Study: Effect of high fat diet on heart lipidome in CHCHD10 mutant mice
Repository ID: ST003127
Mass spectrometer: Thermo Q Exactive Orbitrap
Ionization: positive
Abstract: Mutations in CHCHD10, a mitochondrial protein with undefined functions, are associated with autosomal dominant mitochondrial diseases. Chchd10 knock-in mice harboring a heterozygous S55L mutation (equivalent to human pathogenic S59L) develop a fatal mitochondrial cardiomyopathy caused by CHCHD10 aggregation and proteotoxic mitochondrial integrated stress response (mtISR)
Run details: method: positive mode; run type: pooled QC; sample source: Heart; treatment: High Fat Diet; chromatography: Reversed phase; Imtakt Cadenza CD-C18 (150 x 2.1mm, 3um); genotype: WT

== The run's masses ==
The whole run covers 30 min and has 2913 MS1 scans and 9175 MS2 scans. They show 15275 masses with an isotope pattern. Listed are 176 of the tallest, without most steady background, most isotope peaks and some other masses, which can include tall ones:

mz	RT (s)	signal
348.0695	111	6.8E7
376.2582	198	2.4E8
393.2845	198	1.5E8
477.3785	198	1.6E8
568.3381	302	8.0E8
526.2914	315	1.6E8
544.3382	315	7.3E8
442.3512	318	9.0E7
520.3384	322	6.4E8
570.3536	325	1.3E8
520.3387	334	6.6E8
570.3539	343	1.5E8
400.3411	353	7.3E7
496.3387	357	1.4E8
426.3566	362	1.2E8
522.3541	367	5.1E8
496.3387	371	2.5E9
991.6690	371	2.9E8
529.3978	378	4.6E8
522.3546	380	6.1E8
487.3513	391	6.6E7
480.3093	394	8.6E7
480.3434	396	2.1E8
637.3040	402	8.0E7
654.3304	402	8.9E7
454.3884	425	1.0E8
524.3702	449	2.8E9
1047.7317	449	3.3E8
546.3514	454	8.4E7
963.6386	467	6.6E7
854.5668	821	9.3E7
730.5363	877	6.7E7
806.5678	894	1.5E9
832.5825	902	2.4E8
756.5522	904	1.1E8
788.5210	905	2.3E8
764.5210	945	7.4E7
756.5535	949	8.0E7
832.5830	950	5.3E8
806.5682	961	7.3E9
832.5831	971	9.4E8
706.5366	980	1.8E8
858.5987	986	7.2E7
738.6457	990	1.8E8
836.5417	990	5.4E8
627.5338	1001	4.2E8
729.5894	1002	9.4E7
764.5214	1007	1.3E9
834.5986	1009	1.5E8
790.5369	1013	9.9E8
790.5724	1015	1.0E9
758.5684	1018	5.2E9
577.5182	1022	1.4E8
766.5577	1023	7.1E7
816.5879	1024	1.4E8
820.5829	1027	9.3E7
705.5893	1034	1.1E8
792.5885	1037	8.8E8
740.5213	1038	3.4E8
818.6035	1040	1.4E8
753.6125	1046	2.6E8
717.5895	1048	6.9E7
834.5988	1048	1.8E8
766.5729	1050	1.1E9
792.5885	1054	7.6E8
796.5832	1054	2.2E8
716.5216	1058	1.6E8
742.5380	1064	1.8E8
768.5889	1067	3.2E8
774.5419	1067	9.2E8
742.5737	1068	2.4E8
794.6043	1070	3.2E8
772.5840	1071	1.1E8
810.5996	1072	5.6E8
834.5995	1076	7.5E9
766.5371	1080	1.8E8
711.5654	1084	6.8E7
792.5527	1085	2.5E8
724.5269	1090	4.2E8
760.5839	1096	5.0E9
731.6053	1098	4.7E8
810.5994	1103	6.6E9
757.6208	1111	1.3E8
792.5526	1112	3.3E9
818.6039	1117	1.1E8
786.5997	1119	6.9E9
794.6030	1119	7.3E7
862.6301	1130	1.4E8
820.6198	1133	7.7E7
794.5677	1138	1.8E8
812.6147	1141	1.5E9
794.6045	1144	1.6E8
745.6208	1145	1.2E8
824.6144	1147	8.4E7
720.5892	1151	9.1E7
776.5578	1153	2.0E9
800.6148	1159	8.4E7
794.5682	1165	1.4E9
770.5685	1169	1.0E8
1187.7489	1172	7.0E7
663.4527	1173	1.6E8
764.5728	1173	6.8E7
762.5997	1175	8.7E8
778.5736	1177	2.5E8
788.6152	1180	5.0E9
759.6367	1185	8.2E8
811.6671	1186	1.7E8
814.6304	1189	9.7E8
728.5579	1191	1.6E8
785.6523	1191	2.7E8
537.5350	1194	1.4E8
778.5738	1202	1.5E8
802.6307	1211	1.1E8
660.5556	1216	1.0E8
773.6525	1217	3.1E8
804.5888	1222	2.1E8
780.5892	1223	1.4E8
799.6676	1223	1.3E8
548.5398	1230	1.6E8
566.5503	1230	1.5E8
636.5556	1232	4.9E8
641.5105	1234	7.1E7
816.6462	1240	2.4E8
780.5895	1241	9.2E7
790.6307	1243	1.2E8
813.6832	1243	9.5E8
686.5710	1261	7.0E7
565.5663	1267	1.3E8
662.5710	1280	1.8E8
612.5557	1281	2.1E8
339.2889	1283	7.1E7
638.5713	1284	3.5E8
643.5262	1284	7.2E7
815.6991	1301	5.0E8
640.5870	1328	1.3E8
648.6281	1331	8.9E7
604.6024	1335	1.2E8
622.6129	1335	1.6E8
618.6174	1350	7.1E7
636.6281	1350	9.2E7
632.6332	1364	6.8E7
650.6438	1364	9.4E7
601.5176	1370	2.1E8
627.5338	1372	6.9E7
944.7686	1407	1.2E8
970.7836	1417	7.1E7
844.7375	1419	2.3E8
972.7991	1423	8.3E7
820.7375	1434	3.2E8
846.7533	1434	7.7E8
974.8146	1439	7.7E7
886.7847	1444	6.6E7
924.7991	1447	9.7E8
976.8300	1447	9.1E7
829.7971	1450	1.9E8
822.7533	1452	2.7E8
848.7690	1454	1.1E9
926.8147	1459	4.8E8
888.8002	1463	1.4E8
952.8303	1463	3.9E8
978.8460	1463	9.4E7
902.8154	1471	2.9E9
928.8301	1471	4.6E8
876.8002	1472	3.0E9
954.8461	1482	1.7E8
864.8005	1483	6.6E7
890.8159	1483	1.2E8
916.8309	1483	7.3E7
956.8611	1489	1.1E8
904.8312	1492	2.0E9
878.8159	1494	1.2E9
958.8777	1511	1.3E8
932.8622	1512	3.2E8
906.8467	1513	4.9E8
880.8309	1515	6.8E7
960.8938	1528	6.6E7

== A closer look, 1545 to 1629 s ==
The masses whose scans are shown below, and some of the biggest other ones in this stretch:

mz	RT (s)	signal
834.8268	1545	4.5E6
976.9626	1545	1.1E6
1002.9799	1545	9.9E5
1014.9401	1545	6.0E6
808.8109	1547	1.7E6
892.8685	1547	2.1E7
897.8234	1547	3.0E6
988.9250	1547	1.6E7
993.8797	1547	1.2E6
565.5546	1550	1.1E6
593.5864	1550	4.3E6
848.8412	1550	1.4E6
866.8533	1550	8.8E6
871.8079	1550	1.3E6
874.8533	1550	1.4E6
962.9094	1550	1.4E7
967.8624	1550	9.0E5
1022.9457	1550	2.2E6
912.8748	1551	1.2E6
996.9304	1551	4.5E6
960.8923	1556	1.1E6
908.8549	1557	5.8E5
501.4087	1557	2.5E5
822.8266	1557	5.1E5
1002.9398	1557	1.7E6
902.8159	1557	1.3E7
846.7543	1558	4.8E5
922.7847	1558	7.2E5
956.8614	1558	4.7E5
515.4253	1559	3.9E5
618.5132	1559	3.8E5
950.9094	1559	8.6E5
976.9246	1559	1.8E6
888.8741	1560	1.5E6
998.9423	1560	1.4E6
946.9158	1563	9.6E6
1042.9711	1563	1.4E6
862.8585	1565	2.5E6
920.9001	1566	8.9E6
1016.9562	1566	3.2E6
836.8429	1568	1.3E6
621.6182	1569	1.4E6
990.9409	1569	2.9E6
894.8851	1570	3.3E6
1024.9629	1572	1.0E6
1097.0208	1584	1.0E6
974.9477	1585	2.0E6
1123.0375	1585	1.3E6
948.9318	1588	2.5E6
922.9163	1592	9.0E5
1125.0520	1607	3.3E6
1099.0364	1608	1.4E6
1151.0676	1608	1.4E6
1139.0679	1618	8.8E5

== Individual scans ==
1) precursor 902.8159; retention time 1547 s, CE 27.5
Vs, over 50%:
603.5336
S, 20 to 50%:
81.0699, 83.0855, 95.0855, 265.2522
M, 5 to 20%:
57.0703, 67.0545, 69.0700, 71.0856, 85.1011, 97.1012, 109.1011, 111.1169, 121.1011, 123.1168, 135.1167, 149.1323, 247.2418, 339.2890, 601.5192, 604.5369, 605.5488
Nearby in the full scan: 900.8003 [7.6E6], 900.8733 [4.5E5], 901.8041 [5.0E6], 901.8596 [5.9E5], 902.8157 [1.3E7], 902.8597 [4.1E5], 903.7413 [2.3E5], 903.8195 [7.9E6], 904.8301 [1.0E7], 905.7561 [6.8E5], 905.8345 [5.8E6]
Level 3: TG 54:3 | C57H104O6 | [M+NH4]+. Sum composition; the individual chains are not resolved.
Peak formulas, by exact mass:
  605.5488 C39H73O4+
  603.5336 C39H71O4+
  601.5192 C39H69O4+
  339.2890 C21H39O3+
  265.2522 C18H33O+
  247.2418 C18H31+
  149.1323 C11H17+
  135.1167 C10H15+
  123.1168 C9H15+
  121.1011 C9H13+
  111.1169 C8H15+
  109.1011 C8H13+
  97.1012 C7H13+
  95.0855 C7H11+
  85.1011 C6H13+
  83.0855 C6H11+
  81.0699 C6H9+
  71.0856 C5H11+
  69.0700 C5H9+
  67.0545 C5H7+
  57.0703 C4H9+

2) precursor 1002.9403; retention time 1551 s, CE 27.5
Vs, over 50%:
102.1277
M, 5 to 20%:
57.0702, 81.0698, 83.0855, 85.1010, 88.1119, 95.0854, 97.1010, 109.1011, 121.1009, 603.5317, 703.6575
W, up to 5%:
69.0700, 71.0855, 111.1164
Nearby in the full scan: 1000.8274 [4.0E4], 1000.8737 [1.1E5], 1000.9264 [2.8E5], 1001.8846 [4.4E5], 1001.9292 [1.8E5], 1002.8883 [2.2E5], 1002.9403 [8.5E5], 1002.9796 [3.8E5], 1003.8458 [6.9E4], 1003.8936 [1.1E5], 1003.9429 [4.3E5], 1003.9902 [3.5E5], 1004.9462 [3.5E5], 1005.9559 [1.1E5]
Ion formula C64H124NO6+; adduct and structure open.
Peak formulas, by exact mass:
  703.6575 C46H87O4+
  603.5317 C39H71O4+
  121.1009 C9H13+
  111.1164 C8H15+
  109.1011 C8H13+
  97.1010 C7H13+
  95.0854 C7H11+
  85.1010 C6H13+
  83.0855 C6H11+
  81.0698 C6H9+
  71.0855 C5H11+
  69.0700 C5H9+
  57.0702 C4H9+

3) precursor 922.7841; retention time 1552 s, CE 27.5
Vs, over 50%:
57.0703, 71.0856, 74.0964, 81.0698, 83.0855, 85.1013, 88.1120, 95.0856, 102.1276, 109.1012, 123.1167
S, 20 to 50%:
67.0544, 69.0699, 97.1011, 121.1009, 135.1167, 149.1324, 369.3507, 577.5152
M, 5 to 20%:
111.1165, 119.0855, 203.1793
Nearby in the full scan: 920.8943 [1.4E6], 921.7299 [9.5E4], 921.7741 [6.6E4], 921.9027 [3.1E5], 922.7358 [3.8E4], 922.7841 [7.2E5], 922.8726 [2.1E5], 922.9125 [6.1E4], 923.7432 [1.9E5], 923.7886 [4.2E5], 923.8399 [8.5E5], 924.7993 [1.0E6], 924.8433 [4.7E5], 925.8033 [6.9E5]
Ion formula C59H104NO6+; adduct and structure open. Class: Glycerolipids.
Peak formulas, by exact mass:
  369.3507 C27H45+
  203.1793 C15H23+
  149.1324 C11H17+
  135.1167 C10H15+
  123.1167 C9H15+
  121.1009 C9H13+
  119.0855 C9H11+
  111.1165 C8H15+
  109.1012 C8H13+
  97.1011 C7H13+
  95.0856 C7H11+
  85.1013 C6H13+
  83.0855 C6H11+
  81.0698 C6H9+
  71.0856 C5H11+
  69.0699 C5H9+
  67.0544 C5H7+
  57.0703 C4H9+

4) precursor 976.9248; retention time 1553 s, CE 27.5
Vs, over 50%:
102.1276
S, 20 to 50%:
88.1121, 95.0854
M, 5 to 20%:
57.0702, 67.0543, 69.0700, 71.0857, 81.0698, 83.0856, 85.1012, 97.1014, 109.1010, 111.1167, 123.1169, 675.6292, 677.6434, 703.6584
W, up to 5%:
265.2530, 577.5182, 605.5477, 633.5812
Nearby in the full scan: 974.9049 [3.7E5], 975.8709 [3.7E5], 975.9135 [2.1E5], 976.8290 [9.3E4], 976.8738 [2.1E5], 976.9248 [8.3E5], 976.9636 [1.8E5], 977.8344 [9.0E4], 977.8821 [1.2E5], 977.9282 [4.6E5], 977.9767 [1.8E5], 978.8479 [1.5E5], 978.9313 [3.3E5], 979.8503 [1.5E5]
Ion formula C62H122NO6+; adduct and structure open.
Peak formulas, by exact mass:
  703.6584 C46H87O4+
  677.6434 C44H85O4+
  675.6292 C44H83O4+
  633.5812 C41H77O4+
  605.5477 C39H73O4+
  577.5182 C37H69O4+
  265.2530 C18H33O+
  123.1169 C9H15+
  111.1167 C8H15+
  109.1010 C8H13+
  97.1014 C7H13+
  95.0854 C7H11+
  85.1012 C6H13+
  83.0856 C6H11+
  81.0698 C6H9+
  71.0857 C5H11+
  69.0700 C5H9+
  67.0543 C5H7+
  57.0702 C4H9+

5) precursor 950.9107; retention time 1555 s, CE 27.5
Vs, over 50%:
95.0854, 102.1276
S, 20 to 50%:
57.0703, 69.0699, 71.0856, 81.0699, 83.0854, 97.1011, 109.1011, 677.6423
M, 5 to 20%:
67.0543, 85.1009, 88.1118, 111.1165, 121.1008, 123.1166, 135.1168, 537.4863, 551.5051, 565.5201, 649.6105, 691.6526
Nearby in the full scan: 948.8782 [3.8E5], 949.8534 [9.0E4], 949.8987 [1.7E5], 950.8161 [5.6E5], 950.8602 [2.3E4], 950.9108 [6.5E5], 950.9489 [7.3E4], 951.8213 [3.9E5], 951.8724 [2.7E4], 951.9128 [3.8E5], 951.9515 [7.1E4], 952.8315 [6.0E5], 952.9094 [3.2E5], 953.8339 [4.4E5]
Ion formula C60H120NO6+; adduct and structure open.
Peak formulas, by exact mass:
  677.6423 C44H85O4+
  649.6105 C42H81O4+
  565.5201 C36H69O4+
  551.5051 C35H67O4+
  537.4863 C34H65O4+
  135.1168 C10H15+
  123.1166 C9H15+
  121.1008 C9H13+
  111.1165 C8H15+
  109.1011 C8H13+
  97.1011 C7H13+
  95.0854 C7H11+
  85.1009 C6H13+
  83.0854 C6H11+
  81.0699 C6H9+
  71.0856 C5H11+
  69.0699 C5H9+
  67.0543 C5H7+
  57.0703 C4H9+

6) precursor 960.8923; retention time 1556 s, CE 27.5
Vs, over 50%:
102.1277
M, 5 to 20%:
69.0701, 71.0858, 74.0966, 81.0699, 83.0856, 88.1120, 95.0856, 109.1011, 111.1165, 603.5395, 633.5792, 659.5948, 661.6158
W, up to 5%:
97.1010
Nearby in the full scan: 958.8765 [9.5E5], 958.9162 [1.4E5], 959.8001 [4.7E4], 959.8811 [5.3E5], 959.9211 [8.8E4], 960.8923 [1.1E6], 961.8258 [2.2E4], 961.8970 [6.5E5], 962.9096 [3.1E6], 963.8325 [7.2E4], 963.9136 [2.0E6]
Ion formula C61H118NO6+; adduct and structure open. A better scan would help confirm this.
Peak formulas, by exact mass:
  659.5948 C43H79O4+
  633.5792 C41H77O4+
  111.1165 C8H15+
  109.1011 C8H13+
  97.1010 C7H13+
  95.0856 C7H11+
  83.0856 C6H11+
  81.0699 C6H9+
  71.0858 C5H11+
  69.0701 C5H9+

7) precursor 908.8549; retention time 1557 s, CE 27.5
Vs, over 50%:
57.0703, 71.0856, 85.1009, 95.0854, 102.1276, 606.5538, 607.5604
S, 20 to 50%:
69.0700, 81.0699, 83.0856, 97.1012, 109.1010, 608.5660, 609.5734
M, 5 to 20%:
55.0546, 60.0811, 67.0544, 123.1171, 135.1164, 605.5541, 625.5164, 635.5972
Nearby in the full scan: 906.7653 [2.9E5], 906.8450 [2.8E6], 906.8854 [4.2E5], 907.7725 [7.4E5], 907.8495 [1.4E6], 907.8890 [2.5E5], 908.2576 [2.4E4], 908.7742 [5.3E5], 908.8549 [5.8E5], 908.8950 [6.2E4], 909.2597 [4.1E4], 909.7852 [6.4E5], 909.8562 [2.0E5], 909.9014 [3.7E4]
Small ions: 135.1164 C10H15+, 123.1171 C9H15+, 109.1010 C8H13+, 102.1276 C6H16N+, 97.1012 C7H13+, 95.0854 C7H11+, 85.1009 C6H13+, 83.0856 C6H11+, 81.0699 C6H9+, 71.0856 C5H11+, 69.0700 C5H9+, 67.0544 C5H7+, 60.0811 C3H10N+, 57.0703 C4H9+, 55.0546 C4H7+. The spectrum may be mixed.

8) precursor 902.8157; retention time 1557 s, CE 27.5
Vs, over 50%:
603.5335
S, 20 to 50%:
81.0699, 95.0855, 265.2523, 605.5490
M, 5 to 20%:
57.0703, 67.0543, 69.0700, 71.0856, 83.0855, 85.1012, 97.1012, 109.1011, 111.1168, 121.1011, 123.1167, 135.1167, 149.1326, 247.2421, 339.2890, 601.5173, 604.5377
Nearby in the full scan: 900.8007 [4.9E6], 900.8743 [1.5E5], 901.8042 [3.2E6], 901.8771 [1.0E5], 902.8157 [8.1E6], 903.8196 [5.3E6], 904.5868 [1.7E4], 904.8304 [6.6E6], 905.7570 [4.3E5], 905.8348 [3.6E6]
triacylglycerol; TG 54:3; C57H104O6; [M+NH4]+. Only the total of carbons and double bonds is known.
Peak formulas, by exact mass:
  605.5490 C39H73O4+
  603.5335 C39H71O4+
  601.5173 C39H69O4+
  339.2890 C21H39O3+
  265.2523 C18H33O+
  247.2421 C18H31+
  149.1326 C11H17+
  135.1167 C10H15+
  123.1167 C9H15+
  121.1011 C9H13+
  111.1168 C8H15+
  109.1011 C8H13+
  97.1012 C7H13+
  95.0855 C7H11+
  85.1012 C6H13+
  83.0855 C6H11+
  81.0699 C6H9+
  71.0856 C5H11+
  69.0700 C5H9+
  67.0543 C5H7+
  57.0703 C4H9+

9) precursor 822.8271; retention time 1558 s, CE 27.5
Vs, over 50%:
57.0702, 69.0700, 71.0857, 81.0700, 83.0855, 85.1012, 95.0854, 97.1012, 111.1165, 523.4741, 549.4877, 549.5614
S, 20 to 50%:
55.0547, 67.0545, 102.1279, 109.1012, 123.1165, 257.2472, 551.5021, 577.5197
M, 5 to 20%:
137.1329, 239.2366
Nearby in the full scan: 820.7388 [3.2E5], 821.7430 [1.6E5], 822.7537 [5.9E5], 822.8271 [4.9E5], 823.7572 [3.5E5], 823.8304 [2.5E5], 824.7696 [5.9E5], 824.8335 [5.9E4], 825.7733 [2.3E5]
Small ions: 137.1329 C10H17+, 123.1165 C9H15+, 111.1165 C8H15+, 109.1012 C8H13+, 102.1279 C6H16N+, 97.1012 C7H13+, 95.0854 C7H11+, 85.1012 C6H13+, 83.0855 C6H11+, 81.0700 C6H9+, 71.0857 C5H11+, 69.0700 C5H9+, 67.0545 C5H7+, 57.0702 C4H9+, 55.0547 C4H7+. The spectrum may be mixed.

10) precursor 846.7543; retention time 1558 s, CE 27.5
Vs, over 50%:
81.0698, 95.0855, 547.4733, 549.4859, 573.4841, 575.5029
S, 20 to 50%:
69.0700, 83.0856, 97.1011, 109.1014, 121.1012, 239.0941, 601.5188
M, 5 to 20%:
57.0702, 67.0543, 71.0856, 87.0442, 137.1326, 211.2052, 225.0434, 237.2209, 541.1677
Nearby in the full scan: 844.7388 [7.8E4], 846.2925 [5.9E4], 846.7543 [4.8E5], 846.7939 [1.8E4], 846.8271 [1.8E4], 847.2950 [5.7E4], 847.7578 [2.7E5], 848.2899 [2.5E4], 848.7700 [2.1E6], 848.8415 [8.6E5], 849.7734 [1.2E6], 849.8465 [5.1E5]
Best ion formula, uncertain: C53H100NO6+.
Peak formulas, by exact mass:
  601.5188 C39H69O4+
  575.5029 C37H67O4+
  549.4859 C35H65O4+
  547.4733 C35H63O4+
  237.2209 C16H29O+
  211.2052 C14H27O+
  137.1326 C10H17+
  121.1012 C9H13+
  109.1014 C8H13+
  97.1011 C7H13+
  95.0855 C7H11+
  87.0442 C4H7O2+
  83.0856 C6H11+
  81.0698 C6H9+
  71.0856 C5H11+
  69.0700 C5H9+
  67.0543 C5H7+
  57.0702 C4H9+

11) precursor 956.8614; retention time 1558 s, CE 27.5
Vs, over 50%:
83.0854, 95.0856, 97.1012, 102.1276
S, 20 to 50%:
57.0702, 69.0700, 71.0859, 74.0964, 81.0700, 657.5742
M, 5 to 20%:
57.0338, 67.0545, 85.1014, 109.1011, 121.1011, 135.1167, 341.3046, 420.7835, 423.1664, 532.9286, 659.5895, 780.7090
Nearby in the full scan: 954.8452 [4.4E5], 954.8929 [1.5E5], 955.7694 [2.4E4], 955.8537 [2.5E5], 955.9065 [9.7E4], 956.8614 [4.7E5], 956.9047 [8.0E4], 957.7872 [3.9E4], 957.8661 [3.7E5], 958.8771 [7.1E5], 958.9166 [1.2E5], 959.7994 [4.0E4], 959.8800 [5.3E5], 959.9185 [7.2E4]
Best ion formula, uncertain: C61H114NO6+.
Peak formulas, by exact mass:
  780.7090 C48H94NO6+
  341.3046 C21H41O3+
  135.1167 C10H15+
  121.1011 C9H13+
  109.1011 C8H13+
  97.1012 C7H13+
  95.0856 C7H11+
  85.1014 C6H13+
  83.0854 C6H11+
  81.0700 C6H9+
  71.0859 C5H11+
  69.0700 C5H9+
  67.0545 C5H7+
  57.0702 C4H9+
  57.0338 C3H5O+

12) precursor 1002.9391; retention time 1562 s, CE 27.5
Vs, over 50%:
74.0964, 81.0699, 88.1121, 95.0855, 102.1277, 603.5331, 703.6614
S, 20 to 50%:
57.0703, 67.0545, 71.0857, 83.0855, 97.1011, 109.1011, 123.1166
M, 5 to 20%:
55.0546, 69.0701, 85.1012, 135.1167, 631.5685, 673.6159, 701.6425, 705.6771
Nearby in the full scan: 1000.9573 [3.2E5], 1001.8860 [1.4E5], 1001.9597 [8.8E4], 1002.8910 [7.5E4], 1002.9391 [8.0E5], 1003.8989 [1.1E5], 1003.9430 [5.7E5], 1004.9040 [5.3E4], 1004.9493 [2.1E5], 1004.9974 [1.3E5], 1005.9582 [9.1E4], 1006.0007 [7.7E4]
Best ion formula, uncertain: C64H124NO6+.
Peak formulas, by exact mass:
  705.6771 C46H89O4+
  703.6614 C46H87O4+
  701.6425 C46H85O4+
  603.5331 C39H71O4+
  135.1167 C10H15+
  123.1166 C9H15+
  109.1011 C8H13+
  97.1011 C7H13+
  95.0855 C7H11+
  85.1012 C6H13+
  83.0855 C6H11+
  81.0699 C6H9+
  71.0857 C5H11+
  69.0701 C5H9+
  67.0545 C5H7+
  57.0703 C4H9+
  55.0546 C4H7+

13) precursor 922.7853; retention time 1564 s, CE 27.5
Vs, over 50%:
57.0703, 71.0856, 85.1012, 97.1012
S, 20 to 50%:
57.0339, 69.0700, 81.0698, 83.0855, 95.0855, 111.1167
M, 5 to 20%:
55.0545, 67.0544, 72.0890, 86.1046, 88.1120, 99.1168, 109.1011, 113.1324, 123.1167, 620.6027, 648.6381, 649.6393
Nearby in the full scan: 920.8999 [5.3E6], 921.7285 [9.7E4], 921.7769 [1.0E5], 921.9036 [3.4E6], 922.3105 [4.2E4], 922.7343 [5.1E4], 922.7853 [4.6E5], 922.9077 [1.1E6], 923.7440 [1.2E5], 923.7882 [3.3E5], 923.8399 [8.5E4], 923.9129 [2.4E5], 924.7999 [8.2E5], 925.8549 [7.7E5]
Best ion formula, uncertain: C59H104NO6+. The spectrum may be mixed.
Peak formulas, by exact mass:
  123.1167 C9H15+
  113.1324 C8H17+
  111.1167 C8H15+
  109.1011 C8H13+
  99.1168 C7H15+
  97.1012 C7H13+
  95.0855 C7H11+
  85.1012 C6H13+
  83.0855 C6H11+
  81.0698 C6H9+
  71.0856 C5H11+
  69.0700 C5H9+
  67.0544 C5H7+
  57.0703 C4H9+
  57.0339 C3H5O+
  55.0545 C4H7+

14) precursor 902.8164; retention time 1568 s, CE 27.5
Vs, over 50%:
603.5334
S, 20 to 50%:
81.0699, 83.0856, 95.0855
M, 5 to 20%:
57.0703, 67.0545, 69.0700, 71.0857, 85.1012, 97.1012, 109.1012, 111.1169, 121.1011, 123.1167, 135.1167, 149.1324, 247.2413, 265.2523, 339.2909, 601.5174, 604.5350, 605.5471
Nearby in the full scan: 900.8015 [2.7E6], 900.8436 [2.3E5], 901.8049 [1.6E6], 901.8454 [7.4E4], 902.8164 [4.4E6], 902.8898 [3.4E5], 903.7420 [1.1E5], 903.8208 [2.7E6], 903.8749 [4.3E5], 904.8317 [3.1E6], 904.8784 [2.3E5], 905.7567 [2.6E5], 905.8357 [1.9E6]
Lipid: TG 54:3 (C57H104O6, [M+NH4]+).
Peak formulas, by exact mass:
  603.5334 C39H71O4+
  601.5174 C39H69O4+
  265.2523 C18H33O+
  247.2413 C18H31+
  149.1324 C11H17+
  135.1167 C10H15+
  123.1167 C9H15+
  121.1011 C9H13+
  111.1169 C8H15+
  109.1012 C8H13+
  97.1012 C7H13+
  95.0855 C7H11+
  85.1012 C6H13+
  83.0856 C6H11+
  81.0699 C6H9+
  71.0857 C5H11+
  69.0700 C5H9+
  67.0545 C5H7+
  57.0703 C4H9+

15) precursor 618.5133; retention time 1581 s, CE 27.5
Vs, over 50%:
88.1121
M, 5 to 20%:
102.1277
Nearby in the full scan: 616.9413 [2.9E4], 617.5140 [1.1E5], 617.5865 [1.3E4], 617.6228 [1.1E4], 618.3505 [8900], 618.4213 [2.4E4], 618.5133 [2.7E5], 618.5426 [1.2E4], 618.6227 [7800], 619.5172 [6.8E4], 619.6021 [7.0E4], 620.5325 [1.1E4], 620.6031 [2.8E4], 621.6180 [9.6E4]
Small ions: 102.1277 C6H16N+, 88.1121 C5H14N+.

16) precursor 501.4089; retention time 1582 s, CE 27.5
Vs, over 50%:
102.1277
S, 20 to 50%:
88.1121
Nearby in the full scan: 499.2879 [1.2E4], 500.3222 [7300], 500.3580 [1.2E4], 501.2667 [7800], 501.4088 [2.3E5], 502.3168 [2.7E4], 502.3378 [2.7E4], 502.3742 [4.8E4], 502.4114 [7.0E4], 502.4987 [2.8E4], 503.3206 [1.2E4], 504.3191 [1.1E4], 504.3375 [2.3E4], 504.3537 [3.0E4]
Small ions: 102.1277 C6H16N+, 88.1121 C5H14N+.

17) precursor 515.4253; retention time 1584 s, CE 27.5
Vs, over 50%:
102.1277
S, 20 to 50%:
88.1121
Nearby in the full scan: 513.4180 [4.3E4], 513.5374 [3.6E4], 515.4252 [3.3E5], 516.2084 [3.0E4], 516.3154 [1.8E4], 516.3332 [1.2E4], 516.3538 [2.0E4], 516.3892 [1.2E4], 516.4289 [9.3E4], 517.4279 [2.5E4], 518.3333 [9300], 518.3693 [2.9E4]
Formula candidates: C29H59N2O3S+ 0.16. Small ions: 102.1277 C6H16N+, 88.1121 C5H14N+.

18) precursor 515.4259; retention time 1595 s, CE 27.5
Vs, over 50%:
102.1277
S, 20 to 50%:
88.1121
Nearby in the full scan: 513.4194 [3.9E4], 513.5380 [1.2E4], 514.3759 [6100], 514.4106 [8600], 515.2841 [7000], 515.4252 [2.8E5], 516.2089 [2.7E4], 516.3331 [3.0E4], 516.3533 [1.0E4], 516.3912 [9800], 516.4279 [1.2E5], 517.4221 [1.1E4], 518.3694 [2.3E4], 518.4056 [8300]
Small ions: 102.1277 C6H16N+, 88.1121 C5H14N+.

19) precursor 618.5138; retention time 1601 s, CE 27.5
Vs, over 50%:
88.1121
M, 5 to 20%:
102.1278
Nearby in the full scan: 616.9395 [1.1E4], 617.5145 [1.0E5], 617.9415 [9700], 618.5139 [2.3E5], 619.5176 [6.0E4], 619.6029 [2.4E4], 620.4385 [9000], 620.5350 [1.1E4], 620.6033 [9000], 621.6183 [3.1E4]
Small ions: 102.1278 C6H16N+, 88.1121 C5H14N+.

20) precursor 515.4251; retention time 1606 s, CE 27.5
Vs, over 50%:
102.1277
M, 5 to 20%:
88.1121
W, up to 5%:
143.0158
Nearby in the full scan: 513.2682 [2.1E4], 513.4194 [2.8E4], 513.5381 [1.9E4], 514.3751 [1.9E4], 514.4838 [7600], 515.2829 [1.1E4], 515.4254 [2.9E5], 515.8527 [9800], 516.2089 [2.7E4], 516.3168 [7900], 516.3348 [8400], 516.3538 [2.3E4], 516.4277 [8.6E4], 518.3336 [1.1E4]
Formula candidates: C29H59N2O3S+ 0.09. Small ions: 102.1277 C6H16N+, 88.1121 C5H14N+.

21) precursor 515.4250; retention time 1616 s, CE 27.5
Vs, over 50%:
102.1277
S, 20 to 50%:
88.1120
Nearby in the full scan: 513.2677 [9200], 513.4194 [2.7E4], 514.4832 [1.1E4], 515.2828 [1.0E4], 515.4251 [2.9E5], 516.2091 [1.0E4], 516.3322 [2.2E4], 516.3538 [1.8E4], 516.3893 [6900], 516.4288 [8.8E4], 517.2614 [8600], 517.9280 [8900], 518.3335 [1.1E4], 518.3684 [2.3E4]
Formula candidates: C29H59N2O3S+ 0.14. Small ions: 102.1277 C6H16N+, 88.1120 C5H14N+.

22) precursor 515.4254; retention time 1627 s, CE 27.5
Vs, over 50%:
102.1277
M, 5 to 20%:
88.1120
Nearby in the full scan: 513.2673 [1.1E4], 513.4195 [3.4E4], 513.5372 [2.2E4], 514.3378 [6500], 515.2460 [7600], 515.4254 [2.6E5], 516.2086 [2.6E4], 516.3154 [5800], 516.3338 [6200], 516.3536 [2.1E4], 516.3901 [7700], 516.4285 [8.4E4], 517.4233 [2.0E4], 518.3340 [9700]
Formula candidates: C29H59N2O3S+ 0.11. Small ions: 102.1277 C6H16N+, 88.1120 C5H14N+.

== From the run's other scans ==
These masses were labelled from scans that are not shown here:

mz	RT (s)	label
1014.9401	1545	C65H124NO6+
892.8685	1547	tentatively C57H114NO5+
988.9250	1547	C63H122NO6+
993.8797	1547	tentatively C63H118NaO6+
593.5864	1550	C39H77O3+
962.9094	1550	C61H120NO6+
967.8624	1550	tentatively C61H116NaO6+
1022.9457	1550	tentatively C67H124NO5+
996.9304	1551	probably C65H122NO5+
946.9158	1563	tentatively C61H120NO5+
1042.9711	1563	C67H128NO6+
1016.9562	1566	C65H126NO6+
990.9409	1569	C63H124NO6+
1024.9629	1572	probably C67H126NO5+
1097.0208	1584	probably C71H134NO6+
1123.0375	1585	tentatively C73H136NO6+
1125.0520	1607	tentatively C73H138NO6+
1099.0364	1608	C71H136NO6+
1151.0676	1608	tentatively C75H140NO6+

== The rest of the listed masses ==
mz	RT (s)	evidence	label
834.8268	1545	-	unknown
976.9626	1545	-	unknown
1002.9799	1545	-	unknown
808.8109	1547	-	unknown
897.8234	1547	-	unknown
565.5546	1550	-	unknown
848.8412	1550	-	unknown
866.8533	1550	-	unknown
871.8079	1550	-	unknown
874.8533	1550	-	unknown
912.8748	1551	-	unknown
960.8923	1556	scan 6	probably C61H118NO6+
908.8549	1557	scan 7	unknown
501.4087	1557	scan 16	unknown
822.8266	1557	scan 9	unknown
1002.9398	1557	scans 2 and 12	C64H124NO6+
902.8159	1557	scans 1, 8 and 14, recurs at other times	TG 54:3, C57H104O6 [M+NH4]+ (perhaps background, or a peak's tail)
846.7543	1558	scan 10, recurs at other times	tentatively C53H100NO6+ (perhaps background, or a peak's tail)
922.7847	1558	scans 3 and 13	C59H104NO6+
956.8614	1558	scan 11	tentatively C61H114NO6+
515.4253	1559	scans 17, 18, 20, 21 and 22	unknown
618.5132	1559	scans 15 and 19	unknown
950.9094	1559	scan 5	C60H120NO6+
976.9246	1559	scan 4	C62H122NO6+
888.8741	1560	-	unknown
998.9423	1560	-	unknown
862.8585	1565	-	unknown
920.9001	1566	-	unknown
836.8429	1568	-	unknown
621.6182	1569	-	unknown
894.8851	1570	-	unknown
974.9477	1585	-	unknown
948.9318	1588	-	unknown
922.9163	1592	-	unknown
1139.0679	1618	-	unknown